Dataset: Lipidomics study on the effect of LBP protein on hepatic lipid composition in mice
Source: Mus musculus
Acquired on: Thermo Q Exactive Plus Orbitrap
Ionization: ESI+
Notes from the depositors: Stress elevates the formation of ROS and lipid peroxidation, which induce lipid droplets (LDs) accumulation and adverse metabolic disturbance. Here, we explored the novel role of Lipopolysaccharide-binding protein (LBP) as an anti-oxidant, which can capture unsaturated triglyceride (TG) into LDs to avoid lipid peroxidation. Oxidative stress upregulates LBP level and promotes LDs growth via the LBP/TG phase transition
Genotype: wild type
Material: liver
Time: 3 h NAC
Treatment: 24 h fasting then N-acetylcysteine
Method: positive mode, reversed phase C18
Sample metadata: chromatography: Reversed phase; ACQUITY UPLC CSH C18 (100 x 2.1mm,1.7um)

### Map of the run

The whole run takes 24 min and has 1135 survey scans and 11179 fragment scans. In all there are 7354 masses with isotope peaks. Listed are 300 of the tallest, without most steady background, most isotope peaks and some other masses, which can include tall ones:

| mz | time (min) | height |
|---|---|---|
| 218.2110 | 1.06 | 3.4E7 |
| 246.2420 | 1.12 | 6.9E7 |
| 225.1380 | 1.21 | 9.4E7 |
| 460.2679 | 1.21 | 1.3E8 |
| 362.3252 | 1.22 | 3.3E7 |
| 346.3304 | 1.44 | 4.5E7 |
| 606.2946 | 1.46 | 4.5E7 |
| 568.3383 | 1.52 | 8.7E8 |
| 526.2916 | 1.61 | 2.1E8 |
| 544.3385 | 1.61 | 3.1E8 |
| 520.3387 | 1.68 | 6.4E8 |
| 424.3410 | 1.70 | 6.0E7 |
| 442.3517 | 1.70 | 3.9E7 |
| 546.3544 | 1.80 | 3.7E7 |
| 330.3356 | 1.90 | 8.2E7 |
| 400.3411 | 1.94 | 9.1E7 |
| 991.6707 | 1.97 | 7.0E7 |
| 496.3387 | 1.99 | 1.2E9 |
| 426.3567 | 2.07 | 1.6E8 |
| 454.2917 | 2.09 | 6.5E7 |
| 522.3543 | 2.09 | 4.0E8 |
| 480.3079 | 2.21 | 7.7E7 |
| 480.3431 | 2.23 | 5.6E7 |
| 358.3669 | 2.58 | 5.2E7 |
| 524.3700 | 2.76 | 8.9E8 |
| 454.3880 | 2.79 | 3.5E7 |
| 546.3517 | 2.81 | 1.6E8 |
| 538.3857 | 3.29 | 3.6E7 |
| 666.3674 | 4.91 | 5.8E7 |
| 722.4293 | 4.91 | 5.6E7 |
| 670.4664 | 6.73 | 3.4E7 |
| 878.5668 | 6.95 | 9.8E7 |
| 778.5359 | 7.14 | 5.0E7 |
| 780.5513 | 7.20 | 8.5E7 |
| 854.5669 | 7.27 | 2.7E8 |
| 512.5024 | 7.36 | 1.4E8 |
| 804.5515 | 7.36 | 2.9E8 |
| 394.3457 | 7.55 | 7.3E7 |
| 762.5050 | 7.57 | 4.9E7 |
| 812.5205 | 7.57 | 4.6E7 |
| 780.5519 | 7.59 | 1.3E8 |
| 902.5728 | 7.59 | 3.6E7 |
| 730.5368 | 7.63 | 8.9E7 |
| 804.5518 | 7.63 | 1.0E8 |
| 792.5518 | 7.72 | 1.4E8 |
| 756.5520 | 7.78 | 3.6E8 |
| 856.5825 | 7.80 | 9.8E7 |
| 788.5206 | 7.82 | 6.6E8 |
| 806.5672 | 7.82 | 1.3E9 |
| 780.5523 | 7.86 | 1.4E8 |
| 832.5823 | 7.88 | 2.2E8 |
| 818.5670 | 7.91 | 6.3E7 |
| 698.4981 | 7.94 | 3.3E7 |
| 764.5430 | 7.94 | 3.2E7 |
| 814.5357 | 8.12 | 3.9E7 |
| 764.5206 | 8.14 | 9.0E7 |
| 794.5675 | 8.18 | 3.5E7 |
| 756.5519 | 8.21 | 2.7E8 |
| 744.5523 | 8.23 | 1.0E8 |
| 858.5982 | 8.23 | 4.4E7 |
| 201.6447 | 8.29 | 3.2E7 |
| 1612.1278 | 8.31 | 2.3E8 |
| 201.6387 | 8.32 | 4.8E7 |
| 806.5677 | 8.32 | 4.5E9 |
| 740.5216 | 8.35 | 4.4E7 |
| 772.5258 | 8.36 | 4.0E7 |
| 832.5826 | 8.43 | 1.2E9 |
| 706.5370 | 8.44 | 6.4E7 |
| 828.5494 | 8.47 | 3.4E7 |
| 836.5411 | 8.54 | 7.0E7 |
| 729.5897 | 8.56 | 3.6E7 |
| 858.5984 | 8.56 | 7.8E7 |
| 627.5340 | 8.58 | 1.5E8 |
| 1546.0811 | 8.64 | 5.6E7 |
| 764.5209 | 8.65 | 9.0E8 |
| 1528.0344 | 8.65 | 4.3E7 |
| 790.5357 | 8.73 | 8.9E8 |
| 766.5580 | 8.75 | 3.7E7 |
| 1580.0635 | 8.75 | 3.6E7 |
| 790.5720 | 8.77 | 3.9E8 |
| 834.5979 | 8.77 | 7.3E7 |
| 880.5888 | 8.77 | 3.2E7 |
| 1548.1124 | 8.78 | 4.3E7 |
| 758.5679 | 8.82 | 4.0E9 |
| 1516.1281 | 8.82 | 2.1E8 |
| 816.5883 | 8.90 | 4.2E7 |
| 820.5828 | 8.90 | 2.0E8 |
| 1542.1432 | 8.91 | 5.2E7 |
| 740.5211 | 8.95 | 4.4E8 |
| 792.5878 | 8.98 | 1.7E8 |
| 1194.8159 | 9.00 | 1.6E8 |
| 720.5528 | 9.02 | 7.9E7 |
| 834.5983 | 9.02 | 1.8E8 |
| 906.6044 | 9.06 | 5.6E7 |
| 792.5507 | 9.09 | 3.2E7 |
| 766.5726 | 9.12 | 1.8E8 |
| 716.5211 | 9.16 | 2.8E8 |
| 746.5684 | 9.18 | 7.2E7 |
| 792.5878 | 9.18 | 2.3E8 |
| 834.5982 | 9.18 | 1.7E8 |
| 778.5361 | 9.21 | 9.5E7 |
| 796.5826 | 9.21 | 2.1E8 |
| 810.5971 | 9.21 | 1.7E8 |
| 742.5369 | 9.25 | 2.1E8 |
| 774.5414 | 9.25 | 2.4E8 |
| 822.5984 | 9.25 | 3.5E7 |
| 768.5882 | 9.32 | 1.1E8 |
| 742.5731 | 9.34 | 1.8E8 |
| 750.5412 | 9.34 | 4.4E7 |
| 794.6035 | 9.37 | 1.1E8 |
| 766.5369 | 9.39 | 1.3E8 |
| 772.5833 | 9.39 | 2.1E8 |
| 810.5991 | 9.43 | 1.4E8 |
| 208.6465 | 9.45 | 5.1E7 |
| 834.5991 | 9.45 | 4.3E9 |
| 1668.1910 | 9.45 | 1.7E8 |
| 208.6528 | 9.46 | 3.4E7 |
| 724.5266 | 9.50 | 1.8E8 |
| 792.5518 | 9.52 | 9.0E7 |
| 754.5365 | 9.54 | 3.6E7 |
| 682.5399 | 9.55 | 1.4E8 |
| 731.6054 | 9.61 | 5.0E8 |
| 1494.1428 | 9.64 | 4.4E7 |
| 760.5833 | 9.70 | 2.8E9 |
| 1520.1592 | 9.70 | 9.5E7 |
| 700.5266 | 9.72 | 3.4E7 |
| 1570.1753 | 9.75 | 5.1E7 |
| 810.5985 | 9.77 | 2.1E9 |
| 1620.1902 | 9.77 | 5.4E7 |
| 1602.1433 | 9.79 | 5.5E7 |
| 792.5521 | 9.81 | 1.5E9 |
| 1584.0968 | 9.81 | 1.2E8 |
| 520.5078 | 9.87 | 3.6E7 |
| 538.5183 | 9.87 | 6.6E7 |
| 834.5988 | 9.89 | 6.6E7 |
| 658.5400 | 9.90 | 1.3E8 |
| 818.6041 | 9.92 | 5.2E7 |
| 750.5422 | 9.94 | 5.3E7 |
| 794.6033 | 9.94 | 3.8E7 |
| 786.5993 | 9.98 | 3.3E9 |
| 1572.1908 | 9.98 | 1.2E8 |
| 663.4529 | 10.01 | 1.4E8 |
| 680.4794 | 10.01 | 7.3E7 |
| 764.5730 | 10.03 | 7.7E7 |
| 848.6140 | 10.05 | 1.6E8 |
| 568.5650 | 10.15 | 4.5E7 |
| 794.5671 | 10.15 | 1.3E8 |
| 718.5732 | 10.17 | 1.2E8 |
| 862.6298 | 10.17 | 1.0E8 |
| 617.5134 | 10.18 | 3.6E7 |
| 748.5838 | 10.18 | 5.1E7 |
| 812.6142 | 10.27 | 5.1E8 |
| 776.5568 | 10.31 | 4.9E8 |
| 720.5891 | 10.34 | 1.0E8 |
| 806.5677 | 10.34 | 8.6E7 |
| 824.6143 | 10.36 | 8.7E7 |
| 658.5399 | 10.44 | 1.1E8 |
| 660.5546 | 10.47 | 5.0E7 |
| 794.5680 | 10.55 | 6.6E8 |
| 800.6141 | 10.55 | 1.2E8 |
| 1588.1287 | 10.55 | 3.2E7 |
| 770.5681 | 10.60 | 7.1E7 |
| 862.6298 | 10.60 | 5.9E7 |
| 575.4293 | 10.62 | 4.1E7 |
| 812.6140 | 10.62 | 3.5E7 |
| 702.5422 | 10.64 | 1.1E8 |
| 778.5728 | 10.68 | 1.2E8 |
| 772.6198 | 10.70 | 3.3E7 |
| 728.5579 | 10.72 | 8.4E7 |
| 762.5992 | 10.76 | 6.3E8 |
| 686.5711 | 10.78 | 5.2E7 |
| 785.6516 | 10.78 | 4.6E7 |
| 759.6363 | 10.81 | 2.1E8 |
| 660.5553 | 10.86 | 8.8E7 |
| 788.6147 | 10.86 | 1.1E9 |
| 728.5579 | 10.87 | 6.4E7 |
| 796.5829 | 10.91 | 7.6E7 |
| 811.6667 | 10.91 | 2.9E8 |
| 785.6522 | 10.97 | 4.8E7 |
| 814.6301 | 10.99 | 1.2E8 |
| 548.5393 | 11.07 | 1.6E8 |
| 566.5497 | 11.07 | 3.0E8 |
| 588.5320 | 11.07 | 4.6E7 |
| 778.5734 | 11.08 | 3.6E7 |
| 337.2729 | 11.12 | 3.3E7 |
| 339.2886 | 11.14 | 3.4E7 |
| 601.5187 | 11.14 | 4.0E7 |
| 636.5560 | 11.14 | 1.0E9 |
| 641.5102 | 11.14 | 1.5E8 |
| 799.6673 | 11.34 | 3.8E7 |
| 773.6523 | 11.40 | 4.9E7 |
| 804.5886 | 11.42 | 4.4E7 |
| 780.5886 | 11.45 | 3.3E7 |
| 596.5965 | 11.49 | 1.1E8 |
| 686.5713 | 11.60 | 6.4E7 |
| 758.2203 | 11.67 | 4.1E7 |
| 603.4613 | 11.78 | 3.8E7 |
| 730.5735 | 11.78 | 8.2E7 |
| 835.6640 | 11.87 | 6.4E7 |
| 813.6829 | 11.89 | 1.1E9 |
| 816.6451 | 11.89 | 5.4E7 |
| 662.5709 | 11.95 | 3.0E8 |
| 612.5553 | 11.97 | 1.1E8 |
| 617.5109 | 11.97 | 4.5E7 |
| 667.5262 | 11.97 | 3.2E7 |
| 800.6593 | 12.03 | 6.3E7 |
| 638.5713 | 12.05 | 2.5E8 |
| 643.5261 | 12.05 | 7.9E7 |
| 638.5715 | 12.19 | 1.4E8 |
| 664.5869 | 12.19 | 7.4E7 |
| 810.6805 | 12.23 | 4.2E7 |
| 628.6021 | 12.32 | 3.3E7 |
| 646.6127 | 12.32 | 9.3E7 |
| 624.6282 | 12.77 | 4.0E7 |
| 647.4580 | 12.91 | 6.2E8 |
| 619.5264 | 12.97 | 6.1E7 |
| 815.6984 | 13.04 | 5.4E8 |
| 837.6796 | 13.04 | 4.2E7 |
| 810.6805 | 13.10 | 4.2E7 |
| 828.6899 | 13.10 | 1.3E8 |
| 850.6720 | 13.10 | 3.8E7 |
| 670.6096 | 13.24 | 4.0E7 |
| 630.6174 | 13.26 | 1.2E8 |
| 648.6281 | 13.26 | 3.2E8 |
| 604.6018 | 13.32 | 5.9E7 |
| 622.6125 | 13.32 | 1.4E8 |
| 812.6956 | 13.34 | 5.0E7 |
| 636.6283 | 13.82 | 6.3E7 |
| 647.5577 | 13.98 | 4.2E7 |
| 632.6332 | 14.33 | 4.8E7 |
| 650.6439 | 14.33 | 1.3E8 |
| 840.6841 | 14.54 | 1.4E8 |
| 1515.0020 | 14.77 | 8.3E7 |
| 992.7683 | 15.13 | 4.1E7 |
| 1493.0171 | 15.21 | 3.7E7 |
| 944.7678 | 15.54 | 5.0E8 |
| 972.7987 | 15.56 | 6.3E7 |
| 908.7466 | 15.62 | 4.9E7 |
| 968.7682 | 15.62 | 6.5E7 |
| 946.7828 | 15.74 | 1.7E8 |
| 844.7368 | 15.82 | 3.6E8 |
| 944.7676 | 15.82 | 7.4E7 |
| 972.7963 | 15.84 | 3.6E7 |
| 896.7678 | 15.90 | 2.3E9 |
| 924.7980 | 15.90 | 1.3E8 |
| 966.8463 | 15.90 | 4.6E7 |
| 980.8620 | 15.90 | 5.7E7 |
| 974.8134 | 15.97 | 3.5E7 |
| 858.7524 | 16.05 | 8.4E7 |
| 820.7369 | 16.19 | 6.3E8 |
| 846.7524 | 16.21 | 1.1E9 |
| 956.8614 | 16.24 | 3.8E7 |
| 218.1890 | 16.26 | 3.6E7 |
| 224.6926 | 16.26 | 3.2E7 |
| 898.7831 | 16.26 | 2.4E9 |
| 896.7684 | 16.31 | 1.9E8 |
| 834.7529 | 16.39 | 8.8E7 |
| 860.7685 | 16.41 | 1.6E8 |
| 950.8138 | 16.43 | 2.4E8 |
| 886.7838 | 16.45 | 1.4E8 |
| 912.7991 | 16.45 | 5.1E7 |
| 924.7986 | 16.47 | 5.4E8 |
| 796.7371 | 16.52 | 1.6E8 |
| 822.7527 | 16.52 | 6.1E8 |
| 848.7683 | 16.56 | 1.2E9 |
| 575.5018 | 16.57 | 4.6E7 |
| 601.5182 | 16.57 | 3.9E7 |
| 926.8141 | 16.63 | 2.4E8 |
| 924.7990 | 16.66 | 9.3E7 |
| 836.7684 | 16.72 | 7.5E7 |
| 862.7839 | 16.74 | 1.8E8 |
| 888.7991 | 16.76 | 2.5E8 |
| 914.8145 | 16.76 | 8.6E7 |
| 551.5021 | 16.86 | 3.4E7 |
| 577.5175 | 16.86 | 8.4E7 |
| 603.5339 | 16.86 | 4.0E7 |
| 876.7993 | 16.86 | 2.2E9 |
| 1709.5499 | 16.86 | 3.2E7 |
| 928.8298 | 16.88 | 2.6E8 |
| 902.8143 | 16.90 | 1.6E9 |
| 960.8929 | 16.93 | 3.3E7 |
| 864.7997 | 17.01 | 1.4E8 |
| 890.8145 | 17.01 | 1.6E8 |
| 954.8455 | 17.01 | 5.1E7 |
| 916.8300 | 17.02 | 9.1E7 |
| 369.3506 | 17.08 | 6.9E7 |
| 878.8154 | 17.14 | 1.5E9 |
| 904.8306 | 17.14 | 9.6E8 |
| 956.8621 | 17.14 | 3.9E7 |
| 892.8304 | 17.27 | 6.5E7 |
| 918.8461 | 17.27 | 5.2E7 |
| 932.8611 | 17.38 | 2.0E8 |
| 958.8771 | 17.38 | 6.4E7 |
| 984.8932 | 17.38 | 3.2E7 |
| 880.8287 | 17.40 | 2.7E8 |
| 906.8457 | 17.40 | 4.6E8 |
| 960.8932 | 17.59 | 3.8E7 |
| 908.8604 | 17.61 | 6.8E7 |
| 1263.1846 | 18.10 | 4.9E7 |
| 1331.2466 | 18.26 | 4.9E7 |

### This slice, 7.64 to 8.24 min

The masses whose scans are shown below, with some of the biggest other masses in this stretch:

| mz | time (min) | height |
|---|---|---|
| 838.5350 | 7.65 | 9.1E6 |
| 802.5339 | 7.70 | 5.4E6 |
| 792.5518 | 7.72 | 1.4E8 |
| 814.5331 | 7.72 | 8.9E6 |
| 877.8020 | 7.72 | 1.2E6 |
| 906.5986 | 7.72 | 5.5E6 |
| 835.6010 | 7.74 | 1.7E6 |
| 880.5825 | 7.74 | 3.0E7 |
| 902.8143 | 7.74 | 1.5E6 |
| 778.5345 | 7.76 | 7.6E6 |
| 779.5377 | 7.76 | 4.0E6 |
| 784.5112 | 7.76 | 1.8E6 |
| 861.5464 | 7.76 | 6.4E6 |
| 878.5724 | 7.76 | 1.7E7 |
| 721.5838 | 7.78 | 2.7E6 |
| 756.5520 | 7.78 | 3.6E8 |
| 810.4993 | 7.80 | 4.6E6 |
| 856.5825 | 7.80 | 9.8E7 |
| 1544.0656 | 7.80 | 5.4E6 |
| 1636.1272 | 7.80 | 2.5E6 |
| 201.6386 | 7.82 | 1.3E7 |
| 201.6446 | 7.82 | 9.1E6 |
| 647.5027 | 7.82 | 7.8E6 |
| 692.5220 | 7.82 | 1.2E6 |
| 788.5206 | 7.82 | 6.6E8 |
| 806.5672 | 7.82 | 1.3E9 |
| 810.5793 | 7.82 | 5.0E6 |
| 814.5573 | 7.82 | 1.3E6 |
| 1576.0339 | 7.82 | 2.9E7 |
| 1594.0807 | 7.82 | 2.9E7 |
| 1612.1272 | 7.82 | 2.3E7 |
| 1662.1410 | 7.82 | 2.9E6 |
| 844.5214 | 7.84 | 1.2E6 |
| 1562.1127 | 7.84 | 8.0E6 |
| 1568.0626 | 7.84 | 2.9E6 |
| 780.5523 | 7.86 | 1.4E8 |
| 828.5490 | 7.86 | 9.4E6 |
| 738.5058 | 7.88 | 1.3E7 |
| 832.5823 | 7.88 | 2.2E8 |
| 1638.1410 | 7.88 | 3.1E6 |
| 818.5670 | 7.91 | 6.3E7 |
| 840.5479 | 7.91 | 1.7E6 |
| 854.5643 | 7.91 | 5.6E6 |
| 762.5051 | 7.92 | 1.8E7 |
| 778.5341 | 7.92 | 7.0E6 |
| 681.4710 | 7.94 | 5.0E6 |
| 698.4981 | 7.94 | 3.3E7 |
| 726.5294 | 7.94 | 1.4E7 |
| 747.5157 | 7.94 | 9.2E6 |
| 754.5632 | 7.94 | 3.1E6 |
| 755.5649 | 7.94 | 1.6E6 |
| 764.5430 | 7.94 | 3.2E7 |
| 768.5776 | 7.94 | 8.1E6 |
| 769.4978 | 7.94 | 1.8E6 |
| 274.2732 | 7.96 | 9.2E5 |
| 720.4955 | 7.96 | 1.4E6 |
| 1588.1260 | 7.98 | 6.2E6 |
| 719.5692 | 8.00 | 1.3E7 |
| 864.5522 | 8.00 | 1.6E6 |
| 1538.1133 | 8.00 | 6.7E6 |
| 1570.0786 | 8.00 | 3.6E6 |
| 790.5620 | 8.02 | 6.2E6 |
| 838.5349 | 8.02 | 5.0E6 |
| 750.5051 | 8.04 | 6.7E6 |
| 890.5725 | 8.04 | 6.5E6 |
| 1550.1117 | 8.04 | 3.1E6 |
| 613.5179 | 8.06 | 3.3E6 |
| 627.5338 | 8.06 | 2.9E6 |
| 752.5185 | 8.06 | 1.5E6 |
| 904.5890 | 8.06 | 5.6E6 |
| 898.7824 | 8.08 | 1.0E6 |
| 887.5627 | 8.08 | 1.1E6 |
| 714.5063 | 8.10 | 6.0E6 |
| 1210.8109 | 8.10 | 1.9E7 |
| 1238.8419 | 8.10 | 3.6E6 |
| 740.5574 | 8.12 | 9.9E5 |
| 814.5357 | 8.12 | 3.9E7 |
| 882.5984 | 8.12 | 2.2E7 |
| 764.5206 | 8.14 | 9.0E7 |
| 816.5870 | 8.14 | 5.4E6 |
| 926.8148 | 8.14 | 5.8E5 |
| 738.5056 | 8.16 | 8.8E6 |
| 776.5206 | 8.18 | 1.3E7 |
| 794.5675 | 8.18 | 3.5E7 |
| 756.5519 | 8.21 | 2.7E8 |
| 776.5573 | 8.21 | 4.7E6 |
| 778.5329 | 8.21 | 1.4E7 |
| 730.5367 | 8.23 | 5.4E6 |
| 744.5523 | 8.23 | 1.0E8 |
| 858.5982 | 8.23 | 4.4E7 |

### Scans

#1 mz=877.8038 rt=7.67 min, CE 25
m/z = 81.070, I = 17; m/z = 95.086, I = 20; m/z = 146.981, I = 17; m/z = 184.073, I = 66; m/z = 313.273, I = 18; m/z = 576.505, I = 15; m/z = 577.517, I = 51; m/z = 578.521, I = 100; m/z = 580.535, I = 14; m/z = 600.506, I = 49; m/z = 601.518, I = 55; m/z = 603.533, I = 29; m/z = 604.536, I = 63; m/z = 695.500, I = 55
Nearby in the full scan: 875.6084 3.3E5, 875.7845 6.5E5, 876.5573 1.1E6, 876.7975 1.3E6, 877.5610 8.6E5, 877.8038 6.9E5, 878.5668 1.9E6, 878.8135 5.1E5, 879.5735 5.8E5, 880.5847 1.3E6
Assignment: Fragments with one fitting formula: 95.086 C7H11+, 81.070 C6H9+. The spectrum may be mixed.

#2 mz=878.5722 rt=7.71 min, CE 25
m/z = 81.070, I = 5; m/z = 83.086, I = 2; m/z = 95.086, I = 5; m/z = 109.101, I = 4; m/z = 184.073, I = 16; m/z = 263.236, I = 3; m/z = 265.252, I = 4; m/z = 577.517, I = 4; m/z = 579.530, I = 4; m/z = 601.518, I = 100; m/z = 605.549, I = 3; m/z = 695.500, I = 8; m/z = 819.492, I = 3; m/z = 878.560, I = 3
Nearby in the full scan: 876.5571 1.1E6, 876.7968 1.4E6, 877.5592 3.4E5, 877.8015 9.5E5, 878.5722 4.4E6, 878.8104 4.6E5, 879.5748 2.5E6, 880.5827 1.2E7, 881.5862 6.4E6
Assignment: C45H85NO13P+; most likely C45H81O13P as [M+NH4]+. No structure assigned.
Assigned peaks:
81.070 = C6H9+
95.086 = C7H11+
184.073 = C5H15NO4P+
601.518 = C39H69O4+
695.500 = C40H72O7P+

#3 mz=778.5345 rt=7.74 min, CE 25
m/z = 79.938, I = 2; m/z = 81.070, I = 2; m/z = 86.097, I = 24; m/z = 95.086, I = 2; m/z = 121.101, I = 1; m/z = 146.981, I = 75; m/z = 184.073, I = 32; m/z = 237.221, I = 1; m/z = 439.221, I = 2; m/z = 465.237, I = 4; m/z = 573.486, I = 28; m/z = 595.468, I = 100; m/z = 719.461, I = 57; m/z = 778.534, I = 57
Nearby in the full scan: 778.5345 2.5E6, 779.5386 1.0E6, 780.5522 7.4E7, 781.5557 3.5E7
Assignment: Ion formula probably C42H78NNaO8P+. Class: Glycerophospholipids.
Assigned peaks:
86.097 = C5H12N+
146.981 = C2H5NaO4P+
719.461 = C39H69NaO8P+
778.534 = precursor

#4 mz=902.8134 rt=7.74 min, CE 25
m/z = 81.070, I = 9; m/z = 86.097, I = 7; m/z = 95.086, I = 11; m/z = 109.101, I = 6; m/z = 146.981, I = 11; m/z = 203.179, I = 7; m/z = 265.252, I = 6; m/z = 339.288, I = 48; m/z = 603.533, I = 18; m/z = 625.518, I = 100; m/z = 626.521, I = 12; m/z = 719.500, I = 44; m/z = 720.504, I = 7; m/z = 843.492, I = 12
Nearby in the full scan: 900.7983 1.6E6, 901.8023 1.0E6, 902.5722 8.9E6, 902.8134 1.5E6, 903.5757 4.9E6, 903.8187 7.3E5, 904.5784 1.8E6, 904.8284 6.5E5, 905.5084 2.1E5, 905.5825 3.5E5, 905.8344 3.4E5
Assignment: Ion formula probably C57H108NO6+. Some main peaks are unassigned, so the spectrum may be mixed. The spectrum may be mixed.

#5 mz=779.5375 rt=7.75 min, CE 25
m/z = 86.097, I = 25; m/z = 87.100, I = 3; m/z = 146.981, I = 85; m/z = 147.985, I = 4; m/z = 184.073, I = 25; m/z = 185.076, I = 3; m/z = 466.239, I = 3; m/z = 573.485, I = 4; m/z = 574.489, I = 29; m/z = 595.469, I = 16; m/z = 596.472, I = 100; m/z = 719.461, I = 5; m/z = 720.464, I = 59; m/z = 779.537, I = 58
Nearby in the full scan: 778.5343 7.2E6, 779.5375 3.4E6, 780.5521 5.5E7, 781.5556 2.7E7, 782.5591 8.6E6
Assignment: Probably PC 34:3, C42H78NO8P, as [M+Na]+. The selected precursor is its M+1 isotope peak.

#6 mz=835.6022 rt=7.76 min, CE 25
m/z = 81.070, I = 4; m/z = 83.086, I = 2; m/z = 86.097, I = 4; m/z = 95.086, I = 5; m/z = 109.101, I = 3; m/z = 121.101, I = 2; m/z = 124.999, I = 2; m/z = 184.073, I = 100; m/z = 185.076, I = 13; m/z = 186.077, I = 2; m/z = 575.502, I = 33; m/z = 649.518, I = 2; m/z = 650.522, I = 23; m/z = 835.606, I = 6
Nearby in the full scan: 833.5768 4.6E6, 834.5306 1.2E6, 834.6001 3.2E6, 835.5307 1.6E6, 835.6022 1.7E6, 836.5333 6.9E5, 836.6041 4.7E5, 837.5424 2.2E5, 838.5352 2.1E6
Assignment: Lipid PC 40:6 (C48H84NO8P, [M+H]+); chains and positions are not fixed. The selected precursor is its M+1 isotope peak.

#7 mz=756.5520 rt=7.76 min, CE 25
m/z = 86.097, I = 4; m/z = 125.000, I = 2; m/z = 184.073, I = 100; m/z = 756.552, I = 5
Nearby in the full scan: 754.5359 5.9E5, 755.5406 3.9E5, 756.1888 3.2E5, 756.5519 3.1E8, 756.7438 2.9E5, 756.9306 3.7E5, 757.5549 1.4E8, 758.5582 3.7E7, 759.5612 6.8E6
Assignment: C42H79NO8P+; most likely C42H78NO8P as [M+H]+. No structure assigned. Class: Glycerophospholipids.
Assigned peaks:
184.073 = C5H15NO4P+
756.552 = precursor

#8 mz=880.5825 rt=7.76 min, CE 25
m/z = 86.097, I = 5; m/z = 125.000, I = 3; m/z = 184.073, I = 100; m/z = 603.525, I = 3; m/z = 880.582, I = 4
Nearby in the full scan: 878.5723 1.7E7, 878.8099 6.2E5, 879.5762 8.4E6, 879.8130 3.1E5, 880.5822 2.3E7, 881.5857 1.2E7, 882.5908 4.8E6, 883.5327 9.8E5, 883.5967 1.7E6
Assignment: Ion formula probably C52H83NO8P+.
Assigned peaks:
86.097 = C5H12N+
184.073 = C5H15NO4P+
880.582 = precursor

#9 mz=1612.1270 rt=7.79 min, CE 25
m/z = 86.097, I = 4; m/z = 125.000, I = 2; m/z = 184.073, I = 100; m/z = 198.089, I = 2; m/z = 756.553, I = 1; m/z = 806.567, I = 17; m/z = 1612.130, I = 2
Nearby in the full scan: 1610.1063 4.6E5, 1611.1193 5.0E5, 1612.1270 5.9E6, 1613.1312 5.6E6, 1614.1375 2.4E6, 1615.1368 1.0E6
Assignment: Probably PC 38:6, C46H80NO8P, as [2M+H]+. Another ion of the same compound would help confirm this.
Assigned peaks:
86.097 = C5H12N+
184.073 = C5H15NO4P+
1612.130 = precursor

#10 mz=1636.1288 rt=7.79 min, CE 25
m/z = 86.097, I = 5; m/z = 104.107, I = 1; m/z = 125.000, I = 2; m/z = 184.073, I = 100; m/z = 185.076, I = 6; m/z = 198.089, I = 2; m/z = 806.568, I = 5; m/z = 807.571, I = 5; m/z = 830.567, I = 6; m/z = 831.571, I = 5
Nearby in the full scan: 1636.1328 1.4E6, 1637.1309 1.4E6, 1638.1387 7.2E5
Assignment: Ion formula probably C94H161N2O16P2+.
Assigned peaks:
86.097 = C5H12N+
184.073 = C5H15NO4P+

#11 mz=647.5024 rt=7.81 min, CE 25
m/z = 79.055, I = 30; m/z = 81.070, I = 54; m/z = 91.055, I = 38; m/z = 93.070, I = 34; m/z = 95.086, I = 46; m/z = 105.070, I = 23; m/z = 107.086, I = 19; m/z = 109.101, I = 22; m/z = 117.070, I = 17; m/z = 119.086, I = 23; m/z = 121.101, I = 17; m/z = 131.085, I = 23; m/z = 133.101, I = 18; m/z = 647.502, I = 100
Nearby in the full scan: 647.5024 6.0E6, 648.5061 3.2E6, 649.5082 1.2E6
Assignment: Composition C41H68NaO4+; not identified further. Another ion of the same compound would help confirm this.
Assigned peaks:
79.055 = C6H7+
81.070 = C6H9+
91.055 = C7H7+
93.070 = C7H9+
95.086 = C7H11+
105.070 = C8H9+
107.086 = C8H11+
109.101 = C8H13+
117.070 = C9H9+
119.086 = C9H11+
121.101 = C9H13+
131.085 = C10H11+
133.101 = C10H13+
647.502 = precursor

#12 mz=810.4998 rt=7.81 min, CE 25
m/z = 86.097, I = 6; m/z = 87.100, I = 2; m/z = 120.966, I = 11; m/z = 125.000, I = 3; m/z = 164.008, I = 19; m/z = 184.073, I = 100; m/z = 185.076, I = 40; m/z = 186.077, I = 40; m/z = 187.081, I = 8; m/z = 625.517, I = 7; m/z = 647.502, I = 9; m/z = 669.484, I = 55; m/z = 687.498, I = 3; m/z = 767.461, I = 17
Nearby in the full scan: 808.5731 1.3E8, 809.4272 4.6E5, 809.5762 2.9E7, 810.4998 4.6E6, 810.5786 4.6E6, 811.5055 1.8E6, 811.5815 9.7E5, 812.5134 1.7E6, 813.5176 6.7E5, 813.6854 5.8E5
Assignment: Ion formula probably C45H74NNaO8P+. Class: Glycerophospholipids. Another ion of the same compound would help confirm this. The spectrum may be mixed.
Assigned peaks:
86.097 = C5H12N+
164.008 = C2H8NNaO4P+
186.077 = C8H12NO4+
625.517 = C39H70NaO4+
767.461 = C43H69NaO8P+

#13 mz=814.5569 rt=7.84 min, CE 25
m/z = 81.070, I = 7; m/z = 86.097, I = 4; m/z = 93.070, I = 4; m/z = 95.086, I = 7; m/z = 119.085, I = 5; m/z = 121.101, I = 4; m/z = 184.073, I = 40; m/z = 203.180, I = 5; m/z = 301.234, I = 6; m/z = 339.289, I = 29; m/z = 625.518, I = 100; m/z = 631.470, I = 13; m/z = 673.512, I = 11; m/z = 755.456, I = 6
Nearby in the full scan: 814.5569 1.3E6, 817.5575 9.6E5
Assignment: Composition C44H81NO10P+; not identified further.
Assigned peaks:
81.070 = C6H9+
93.070 = C7H9+
95.086 = C7H11+
119.085 = C9H11+
184.073 = C5H15NO4P+
203.180 = C15H23+
339.289 = C21H39O3+
631.470 = C35H68O7P+

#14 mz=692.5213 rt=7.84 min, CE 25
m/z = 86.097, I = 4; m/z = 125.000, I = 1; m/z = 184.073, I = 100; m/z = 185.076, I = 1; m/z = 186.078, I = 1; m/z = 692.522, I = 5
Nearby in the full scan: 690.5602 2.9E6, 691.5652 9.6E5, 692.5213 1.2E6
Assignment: Fragments are those of a phosphatidylcholine. Mass fits PC 29:0, C37H74NO8P, as [M+H]+.
Assigned peaks:
184.073 = C5H15NO4P+
692.522 = precursor

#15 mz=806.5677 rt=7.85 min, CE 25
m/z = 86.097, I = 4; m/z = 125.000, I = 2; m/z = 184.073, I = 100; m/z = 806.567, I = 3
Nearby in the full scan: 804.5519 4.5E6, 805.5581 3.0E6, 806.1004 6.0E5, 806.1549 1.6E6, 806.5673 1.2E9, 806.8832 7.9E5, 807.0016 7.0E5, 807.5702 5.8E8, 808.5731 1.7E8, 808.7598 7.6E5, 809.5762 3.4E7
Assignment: Appears at about the same time as scan 9, and the two masses fit one molecule, C46H80NO8P, as [2M+H]+ there and [M+H]+ here. Lipid PC 38:6 (C46H80NO8P, [M+H]+); chains and positions are not fixed.
Assigned peaks:
86.097 = C5H12N+
184.073 = C5H15NO4P+
806.567 = precursor

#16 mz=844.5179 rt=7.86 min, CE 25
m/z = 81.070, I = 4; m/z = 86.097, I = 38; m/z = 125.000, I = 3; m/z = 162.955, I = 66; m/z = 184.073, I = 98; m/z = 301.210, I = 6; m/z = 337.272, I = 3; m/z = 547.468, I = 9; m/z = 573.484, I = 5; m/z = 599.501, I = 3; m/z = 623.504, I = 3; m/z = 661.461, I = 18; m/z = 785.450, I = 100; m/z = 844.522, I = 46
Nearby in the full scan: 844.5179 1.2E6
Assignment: Comes out with scan 9, and the two masses fit one molecule, C46H80NO8P, as [2M+H]+ there and [M+K]+ here. Without that clue: Neutral losses: C3H9N to 785.450. Fragments with one fitting formula: 86.097 C5H12N+.

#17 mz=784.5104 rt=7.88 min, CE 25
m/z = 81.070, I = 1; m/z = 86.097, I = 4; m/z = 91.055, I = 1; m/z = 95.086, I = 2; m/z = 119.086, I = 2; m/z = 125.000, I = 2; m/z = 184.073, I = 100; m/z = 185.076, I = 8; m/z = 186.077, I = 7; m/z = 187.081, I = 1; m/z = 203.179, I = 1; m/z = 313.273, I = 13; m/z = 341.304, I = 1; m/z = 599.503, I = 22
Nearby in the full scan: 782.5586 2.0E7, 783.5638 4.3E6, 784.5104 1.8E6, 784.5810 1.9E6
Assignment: Lipid PS 36:4 (C42H74NO10P, [M+H]+); chains and positions are not fixed.
Assigned peaks:
86.097 = C5H12N+
184.073 = C5H15NO4P+
599.503 = C39H67O4+

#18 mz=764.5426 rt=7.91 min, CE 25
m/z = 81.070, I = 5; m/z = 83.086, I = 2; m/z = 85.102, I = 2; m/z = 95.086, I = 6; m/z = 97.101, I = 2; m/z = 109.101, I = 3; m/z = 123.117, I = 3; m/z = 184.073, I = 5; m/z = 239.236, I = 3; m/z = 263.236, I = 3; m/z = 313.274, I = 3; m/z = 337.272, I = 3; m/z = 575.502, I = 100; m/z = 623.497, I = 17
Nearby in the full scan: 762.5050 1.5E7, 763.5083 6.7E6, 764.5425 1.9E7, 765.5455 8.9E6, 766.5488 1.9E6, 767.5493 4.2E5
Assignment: phosphatidylglycerol (or its isomer BMP); PG 34:2; C40H75O10P; [M+NH4]+.
Assigned peaks:
81.070 = C6H9+
95.086 = C7H11+
575.502 = C37H67O4+

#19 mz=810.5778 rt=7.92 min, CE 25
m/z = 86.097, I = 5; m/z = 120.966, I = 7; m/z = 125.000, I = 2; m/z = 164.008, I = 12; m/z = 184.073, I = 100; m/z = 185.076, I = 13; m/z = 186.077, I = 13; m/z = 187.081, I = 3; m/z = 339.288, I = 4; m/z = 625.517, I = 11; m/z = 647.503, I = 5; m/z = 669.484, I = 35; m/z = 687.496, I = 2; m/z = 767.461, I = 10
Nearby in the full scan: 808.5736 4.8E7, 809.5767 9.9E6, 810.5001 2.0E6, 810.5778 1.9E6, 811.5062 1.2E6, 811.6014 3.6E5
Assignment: Ion formula probably C42H83NO11P+. The selected precursor is its M+2 isotope peak. The spectrum may be mixed.

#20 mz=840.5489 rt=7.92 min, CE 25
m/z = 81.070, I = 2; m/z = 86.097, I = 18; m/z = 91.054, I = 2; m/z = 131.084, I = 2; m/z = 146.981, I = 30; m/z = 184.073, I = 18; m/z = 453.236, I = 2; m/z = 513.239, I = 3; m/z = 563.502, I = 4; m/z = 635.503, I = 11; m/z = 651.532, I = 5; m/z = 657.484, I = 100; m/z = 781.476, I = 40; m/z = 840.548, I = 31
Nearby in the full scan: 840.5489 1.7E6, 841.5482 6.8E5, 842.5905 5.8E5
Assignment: Ion formula probably C47H80NNaO8P+.
Assigned peaks:
86.097 = C5H12N+
146.981 = C2H5NaO4P+
840.548 = precursor

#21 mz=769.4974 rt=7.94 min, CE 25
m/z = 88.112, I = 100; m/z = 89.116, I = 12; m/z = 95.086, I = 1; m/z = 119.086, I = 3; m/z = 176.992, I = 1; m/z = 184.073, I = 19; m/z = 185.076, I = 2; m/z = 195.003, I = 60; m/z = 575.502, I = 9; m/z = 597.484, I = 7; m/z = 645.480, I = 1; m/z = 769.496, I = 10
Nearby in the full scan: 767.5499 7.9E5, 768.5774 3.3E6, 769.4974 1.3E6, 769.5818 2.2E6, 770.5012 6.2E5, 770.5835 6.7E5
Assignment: Appears at about the same time as scan 18, and together they fit one molecule, C40H75O10P, as [M+NH4]+ there and [M+Na]+ here. So this ion is probably C40H75NaO10P+.

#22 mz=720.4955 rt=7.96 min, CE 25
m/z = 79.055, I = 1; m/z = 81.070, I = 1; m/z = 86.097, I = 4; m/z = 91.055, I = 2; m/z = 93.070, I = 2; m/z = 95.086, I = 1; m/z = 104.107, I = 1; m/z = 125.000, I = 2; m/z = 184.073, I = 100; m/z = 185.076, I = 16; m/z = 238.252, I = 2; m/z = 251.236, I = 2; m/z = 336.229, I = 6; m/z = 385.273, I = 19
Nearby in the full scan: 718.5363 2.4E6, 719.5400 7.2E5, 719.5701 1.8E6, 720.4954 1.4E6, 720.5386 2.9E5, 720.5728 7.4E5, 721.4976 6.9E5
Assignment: Ion formula probably C41H71NO7P+. Class: Glycerophospholipids.
Assigned peaks:
184.073 = C5H15NO4P+
385.273 = C18H42O6P+

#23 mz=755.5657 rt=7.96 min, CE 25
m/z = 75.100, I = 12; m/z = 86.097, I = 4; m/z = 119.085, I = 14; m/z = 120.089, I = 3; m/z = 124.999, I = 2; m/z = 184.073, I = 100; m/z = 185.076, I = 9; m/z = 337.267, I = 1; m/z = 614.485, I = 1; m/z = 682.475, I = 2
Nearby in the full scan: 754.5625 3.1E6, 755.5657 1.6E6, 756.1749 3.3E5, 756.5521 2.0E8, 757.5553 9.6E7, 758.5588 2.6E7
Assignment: Ranked ion formulas (unconfirmed): C42H80N2O7P+, score 0.11. Fragments with one fitting formula: 119.085 C9H11+.

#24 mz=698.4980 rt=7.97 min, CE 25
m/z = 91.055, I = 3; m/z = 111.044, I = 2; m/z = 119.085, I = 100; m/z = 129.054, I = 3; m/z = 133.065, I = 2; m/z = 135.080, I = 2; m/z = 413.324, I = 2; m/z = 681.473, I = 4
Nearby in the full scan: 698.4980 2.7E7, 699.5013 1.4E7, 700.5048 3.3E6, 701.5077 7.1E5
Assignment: Ion formula probably C42H68NO7+.
Assigned peaks:
119.085 = C9H11+
681.473 = C42H65O7+

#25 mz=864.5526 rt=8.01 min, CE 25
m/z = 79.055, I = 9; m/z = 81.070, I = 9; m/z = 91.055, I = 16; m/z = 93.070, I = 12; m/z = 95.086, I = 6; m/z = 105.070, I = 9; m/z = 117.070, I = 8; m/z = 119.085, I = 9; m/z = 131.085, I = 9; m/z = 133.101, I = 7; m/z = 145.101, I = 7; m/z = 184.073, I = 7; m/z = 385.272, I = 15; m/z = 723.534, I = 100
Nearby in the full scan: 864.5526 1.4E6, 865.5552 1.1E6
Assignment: Composition C51H79NO8P+; not identified further.

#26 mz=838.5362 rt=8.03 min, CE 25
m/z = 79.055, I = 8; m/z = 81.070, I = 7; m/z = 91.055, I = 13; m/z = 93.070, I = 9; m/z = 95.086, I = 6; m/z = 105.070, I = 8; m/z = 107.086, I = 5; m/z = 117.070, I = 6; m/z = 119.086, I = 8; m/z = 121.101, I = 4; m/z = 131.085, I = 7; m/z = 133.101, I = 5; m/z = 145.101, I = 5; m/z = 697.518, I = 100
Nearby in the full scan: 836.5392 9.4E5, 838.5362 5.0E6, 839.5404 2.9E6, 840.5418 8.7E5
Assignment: PE 44:11, C49H76NO8P, [M+H]+; phosphatidylethanolamine by its class-specific fragments.
Assigned peaks:
79.055 = C6H7+
81.070 = C6H9+
91.055 = C7H7+
93.070 = C7H9+
95.086 = C7H11+
105.070 = C8H9+
107.086 = C8H11+
117.070 = C9H9+
119.086 = C9H11+
131.085 = C10H11+
133.101 = C10H13+
145.101 = C11H13+

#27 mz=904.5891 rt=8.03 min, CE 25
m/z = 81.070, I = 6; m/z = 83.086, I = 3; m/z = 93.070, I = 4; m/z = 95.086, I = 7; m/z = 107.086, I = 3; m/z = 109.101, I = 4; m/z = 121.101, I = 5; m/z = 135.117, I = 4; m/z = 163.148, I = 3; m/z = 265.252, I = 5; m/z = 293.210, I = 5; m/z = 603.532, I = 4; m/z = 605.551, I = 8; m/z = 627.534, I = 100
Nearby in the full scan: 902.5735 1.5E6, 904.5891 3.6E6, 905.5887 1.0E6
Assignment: [M+NH4]+ of PI 38:4, C47H83O13P (rule-based lipid annotation).
Assigned peaks:
81.070 = C6H9+
95.086 = C7H11+
109.101 = C8H13+
121.101 = C9H13+
265.252 = C18H33O+
293.210 = C18H29O3+
605.551 = C39H73O4+
627.534 = C41H71O4+

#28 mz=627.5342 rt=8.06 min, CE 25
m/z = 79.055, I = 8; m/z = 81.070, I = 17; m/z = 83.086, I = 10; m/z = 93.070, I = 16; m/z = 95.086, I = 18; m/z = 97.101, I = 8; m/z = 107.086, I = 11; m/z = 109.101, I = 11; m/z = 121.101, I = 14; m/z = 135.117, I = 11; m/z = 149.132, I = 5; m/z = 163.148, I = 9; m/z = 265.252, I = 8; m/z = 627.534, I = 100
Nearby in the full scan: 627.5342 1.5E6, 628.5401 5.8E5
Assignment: C41H71O4+; most likely C41H72O5 as [M+H-H2O]+. No structure assigned. Class: Glycerolipids.
Assigned peaks:
79.055 = C6H7+
81.070 = C6H9+
83.086 = C6H11+
93.070 = C7H9+
95.086 = C7H11+
97.101 = C7H13+
107.086 = C8H11+
109.101 = C8H13+
121.101 = C9H13+
135.117 = C10H15+
149.132 = C11H17+
163.148 = C12H19+
265.252 = C18H33O+
627.534 = precursor

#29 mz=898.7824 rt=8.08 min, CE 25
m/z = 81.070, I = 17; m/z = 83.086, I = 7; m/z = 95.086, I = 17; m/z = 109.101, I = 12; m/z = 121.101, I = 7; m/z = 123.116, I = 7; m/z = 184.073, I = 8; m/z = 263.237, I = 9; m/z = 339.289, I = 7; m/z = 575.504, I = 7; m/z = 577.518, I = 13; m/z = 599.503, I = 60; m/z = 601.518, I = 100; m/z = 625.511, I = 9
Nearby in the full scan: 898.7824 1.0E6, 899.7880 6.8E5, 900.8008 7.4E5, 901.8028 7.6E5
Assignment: C57H104NO6+; most likely C57H100O6 as [M+NH4]+. No structure assigned. Class: Glycerolipids.
Assigned peaks:
81.070 = C6H9+
83.086 = C6H11+
95.086 = C7H11+
109.101 = C8H13+
121.101 = C9H13+
123.116 = C9H15+
263.237 = C18H31O+
339.289 = C21H39O3+
575.504 = C37H67O4+
577.518 = C37H69O4+
599.503 = C39H67O4+
601.518 = C39H69O4+

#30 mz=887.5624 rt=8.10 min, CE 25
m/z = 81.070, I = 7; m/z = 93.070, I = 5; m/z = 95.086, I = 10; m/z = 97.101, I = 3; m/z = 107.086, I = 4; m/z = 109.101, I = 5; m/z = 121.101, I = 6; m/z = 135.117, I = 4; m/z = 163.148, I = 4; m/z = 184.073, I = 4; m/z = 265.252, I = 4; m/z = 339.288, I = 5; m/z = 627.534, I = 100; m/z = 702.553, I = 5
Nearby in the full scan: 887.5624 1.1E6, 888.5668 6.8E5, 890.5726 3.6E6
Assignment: Elutes with scan 27, and together they fit one molecule, C47H83O13P, as [M+NH4]+ there and [M+H]+ here. So this ion is probably C47H84O13P+.
Assigned peaks:
81.070 = C6H9+
93.070 = C7H9+
95.086 = C7H11+
107.086 = C8H11+
109.101 = C8H13+
121.101 = C9H13+
135.117 = C10H15+
627.534 = C41H71O4+

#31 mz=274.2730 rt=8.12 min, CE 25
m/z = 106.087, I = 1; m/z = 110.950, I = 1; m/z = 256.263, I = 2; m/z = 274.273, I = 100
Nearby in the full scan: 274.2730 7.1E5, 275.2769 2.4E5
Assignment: Composition C16H36NO2+; not identified further.
Assigned peaks:
106.087 = C4H12NO2+
256.263 = C16H34NO+
274.273 = precursor

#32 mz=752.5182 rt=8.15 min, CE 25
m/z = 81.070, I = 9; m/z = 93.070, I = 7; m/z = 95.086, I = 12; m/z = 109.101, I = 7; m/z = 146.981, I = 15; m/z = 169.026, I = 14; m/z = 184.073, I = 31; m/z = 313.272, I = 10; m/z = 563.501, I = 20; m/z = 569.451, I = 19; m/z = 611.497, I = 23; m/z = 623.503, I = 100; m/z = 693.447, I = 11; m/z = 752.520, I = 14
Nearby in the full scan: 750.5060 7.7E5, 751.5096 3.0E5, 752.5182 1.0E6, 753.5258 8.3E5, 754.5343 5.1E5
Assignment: Composition C40H76NNaO8P+; not identified further. Another ion of the same compound would help confirm this.
Assigned peaks:
81.070 = C6H9+
93.070 = C7H9+
95.086 = C7H11+
109.101 = C8H13+
146.981 = C2H5NaO4P+
563.501 = C34H68NaO4+
693.447 = C37H67NaO8P+
752.520 = precursor

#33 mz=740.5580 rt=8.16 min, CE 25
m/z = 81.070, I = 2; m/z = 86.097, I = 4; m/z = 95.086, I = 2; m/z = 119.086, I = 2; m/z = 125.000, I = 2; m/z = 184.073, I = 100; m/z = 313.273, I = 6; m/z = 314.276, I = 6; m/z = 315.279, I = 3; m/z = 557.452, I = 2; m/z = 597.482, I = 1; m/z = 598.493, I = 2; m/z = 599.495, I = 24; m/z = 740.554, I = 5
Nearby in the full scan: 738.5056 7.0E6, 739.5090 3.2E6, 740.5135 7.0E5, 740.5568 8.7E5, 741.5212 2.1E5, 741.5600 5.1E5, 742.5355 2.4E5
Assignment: ether phosphatidylcholine; PC O-34:4; C42H78NO7P; [M+H]+.
Assigned peaks:
86.097 = C5H12N+
184.073 = C5H15NO4P+
313.273 = C19H37O3+
740.554 = precursor

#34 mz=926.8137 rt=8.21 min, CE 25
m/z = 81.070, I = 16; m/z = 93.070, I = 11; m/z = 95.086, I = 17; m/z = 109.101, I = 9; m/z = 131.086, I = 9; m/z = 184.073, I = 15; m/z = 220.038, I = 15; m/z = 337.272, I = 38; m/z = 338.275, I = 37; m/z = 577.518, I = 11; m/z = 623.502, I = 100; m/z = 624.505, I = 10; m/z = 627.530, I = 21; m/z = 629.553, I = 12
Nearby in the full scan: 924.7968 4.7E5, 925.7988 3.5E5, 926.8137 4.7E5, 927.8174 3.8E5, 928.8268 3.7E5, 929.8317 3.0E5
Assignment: Ion formula probably C59H108NO6+.

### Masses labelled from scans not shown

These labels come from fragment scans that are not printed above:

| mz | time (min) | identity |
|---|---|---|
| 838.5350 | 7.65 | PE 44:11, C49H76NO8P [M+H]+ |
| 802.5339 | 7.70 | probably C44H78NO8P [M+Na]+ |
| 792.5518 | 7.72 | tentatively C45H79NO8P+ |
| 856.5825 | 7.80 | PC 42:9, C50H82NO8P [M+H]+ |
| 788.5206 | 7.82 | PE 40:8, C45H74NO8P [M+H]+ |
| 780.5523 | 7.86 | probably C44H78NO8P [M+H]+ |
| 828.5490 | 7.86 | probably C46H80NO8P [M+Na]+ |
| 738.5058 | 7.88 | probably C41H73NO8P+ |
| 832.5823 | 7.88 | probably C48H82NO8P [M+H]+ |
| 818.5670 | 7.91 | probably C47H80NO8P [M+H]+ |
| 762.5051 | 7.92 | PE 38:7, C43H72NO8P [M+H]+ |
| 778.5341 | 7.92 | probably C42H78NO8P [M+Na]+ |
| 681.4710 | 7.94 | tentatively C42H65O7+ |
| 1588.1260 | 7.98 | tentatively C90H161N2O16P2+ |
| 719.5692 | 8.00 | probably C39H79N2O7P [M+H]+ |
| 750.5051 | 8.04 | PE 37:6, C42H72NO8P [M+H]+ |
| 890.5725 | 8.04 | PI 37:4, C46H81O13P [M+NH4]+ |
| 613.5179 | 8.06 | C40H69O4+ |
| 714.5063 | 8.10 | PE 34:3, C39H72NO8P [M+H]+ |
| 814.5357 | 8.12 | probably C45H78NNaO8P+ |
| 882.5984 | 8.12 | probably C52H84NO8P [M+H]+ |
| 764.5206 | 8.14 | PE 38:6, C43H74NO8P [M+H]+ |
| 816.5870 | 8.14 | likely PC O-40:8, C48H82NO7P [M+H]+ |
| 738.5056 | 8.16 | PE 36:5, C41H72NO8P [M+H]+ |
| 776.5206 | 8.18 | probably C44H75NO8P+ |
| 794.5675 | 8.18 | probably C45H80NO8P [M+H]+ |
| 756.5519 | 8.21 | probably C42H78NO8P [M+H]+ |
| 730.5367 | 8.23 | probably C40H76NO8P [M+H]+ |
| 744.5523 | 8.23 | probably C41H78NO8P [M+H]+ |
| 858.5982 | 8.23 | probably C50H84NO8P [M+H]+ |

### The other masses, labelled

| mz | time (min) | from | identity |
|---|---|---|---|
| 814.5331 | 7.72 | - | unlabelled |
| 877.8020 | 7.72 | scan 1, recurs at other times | unlabelled (perhaps background, or a peak's tail) |
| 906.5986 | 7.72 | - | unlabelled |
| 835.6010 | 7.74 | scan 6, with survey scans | probably an isotope peak of 834.5998 |
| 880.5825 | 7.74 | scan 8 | tentatively C52H83NO8P+ |
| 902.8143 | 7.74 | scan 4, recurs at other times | tentatively C57H108NO6+ (the spectrum may be mixed) (perhaps background, or a peak's tail) |
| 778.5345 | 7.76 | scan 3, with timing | probably [M+Na]+ of the molecule that gives 756.5520 (C42H78NO8P) |
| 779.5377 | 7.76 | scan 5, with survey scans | probably an isotope peak of 778.5345 |
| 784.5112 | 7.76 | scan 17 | PS 36:4, C42H74NO10P [M+H]+ |
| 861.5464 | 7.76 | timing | probably [M+H]+ of the molecule that gives 878.5724 (C45H81O13P) |
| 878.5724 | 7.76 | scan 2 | probably C45H81O13P [M+NH4]+ |
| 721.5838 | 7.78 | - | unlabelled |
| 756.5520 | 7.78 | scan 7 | probably C42H78NO8P [M+H]+ |
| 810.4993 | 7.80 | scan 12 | tentatively C45H74NNaO8P+ (the spectrum may be mixed) |
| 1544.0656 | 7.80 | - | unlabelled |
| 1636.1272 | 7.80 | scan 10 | tentatively C94H161N2O16P2+ |
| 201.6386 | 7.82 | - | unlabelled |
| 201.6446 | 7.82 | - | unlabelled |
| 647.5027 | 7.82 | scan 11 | probably C41H68NaO4+ |
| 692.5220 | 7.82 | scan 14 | PC 29:0, C37H74NO8P [M+H]+ |
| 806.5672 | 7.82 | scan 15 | PC 38:6, C46H80NO8P [M+H]+ |
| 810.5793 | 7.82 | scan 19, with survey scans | probably an isotope peak of 806.5672 |
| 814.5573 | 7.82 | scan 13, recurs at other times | C44H81NO10P+ (perhaps background, or a peak's tail) |
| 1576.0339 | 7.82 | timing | probably [2M+H]+ of the molecule that gives 788.5206 (PE 40:8) |
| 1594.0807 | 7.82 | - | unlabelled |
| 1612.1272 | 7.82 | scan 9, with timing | probably [2M+H]+ of the molecule that gives 806.5672 (PC 38:6) |
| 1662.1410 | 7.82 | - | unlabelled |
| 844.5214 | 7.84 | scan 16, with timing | probably [M+K]+ of the molecule that gives 806.5672 (PC 38:6) |
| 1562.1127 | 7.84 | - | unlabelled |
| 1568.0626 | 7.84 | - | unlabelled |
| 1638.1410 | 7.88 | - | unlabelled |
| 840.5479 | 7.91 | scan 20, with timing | probably [M+Na]+ of the molecule that gives 818.5670 (C47H80NO8P) |
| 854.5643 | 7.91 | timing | probably [M+Na]+ of the molecule that gives 832.5823 (C48H82NO8P) |
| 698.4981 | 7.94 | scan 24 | tentatively C42H68NO7+ |
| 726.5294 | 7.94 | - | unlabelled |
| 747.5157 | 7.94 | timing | probably [M+H]+ of the molecule that gives 764.5430 (PG 34:2 or its isomer BMP) |
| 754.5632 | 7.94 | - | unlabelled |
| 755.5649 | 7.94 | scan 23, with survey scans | probably an isotope peak of 754.5632 |
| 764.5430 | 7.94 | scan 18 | PG 34:2 or its isomer BMP, C40H75O10P [M+NH4]+ |
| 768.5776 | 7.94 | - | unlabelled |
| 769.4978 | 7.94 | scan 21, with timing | probably [M+Na]+ of the molecule that gives 764.5430 (PG 34:2 or its isomer BMP) |
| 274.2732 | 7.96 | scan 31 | C16H36NO2+ |
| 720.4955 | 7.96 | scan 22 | tentatively C41H71NO7P+ |
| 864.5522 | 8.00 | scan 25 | probably C51H79NO8P+ |
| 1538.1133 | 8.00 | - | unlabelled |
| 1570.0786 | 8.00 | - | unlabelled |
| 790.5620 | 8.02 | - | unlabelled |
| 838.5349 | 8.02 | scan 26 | PE 44:11, C49H76NO8P [M+H]+ |
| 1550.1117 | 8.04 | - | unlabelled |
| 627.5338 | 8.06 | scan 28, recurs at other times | probably C41H72O5 [M+H-H2O]+ (perhaps background, or a peak's tail) |
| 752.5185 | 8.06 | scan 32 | probably C40H76NNaO8P+ |
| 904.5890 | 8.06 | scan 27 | PI 38:4, C47H83O13P [M+NH4]+ |
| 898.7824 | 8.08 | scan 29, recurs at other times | probably C57H100O6 [M+NH4]+ (perhaps background, or a peak's tail) |
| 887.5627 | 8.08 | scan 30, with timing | probably [M+H]+ of the molecule that gives 904.5890 (PI 38:4) |
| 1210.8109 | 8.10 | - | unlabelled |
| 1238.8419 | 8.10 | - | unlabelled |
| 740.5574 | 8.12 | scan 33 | PC O-34:4, C42H78NO7P [M+H]+ |
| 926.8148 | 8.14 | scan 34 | tentatively C59H108NO6+ |
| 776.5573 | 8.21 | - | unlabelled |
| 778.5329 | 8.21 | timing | probably [M+Na]+ of the molecule that gives 756.5519 (C42H78NO8P) |

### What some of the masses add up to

- At 7.76 min, 2 masses probably come from one molecule, C45H81O13P: 878.5724 [M+NH4]+ and 861.5464 [M+H]+.
- At 7.78 min, 2 masses probably come from one molecule, C42H78NO8P: 756.5520 [M+H]+ and 778.5345 [M+Na]+.
- At 7.82 min, 3 masses probably come from one molecule, PC 38:6 (C46H80NO8P): 806.5672 [M+H]+, 844.5214 [M+K]+ and 1612.1272 [2M+H]+.
- At 7.82 min, 2 masses probably come from one molecule, PE 40:8 (C45H74NO8P): 788.5206 [M+H]+ and 1576.0339 [2M+H]+.
- At 7.88 min, 2 masses probably come from one molecule, C48H82NO8P: 832.5823 [M+H]+ and 854.5643 [M+Na]+.
- At 7.91 min, 2 masses probably come from one molecule, C47H80NO8P: 818.5670 [M+H]+ and 840.5479 [M+Na]+.
- At 7.94 min, 3 masses probably come from one molecule, PG 34:2 or its isomer BMP (C40H75O10P): 764.5430 [M+NH4]+, 747.5157 [M+H]+ and 769.4978 [M+Na]+.
- At 8.06 min, 2 masses probably come from one molecule, PI 38:4 (C47H83O13P): 904.5890 [M+NH4]+ and 887.5627 [M+H]+.
- At 8.21 min, 2 masses probably come from one molecule, C42H78NO8P: 756.5519 [M+H]+ and 778.5329 [M+Na]+.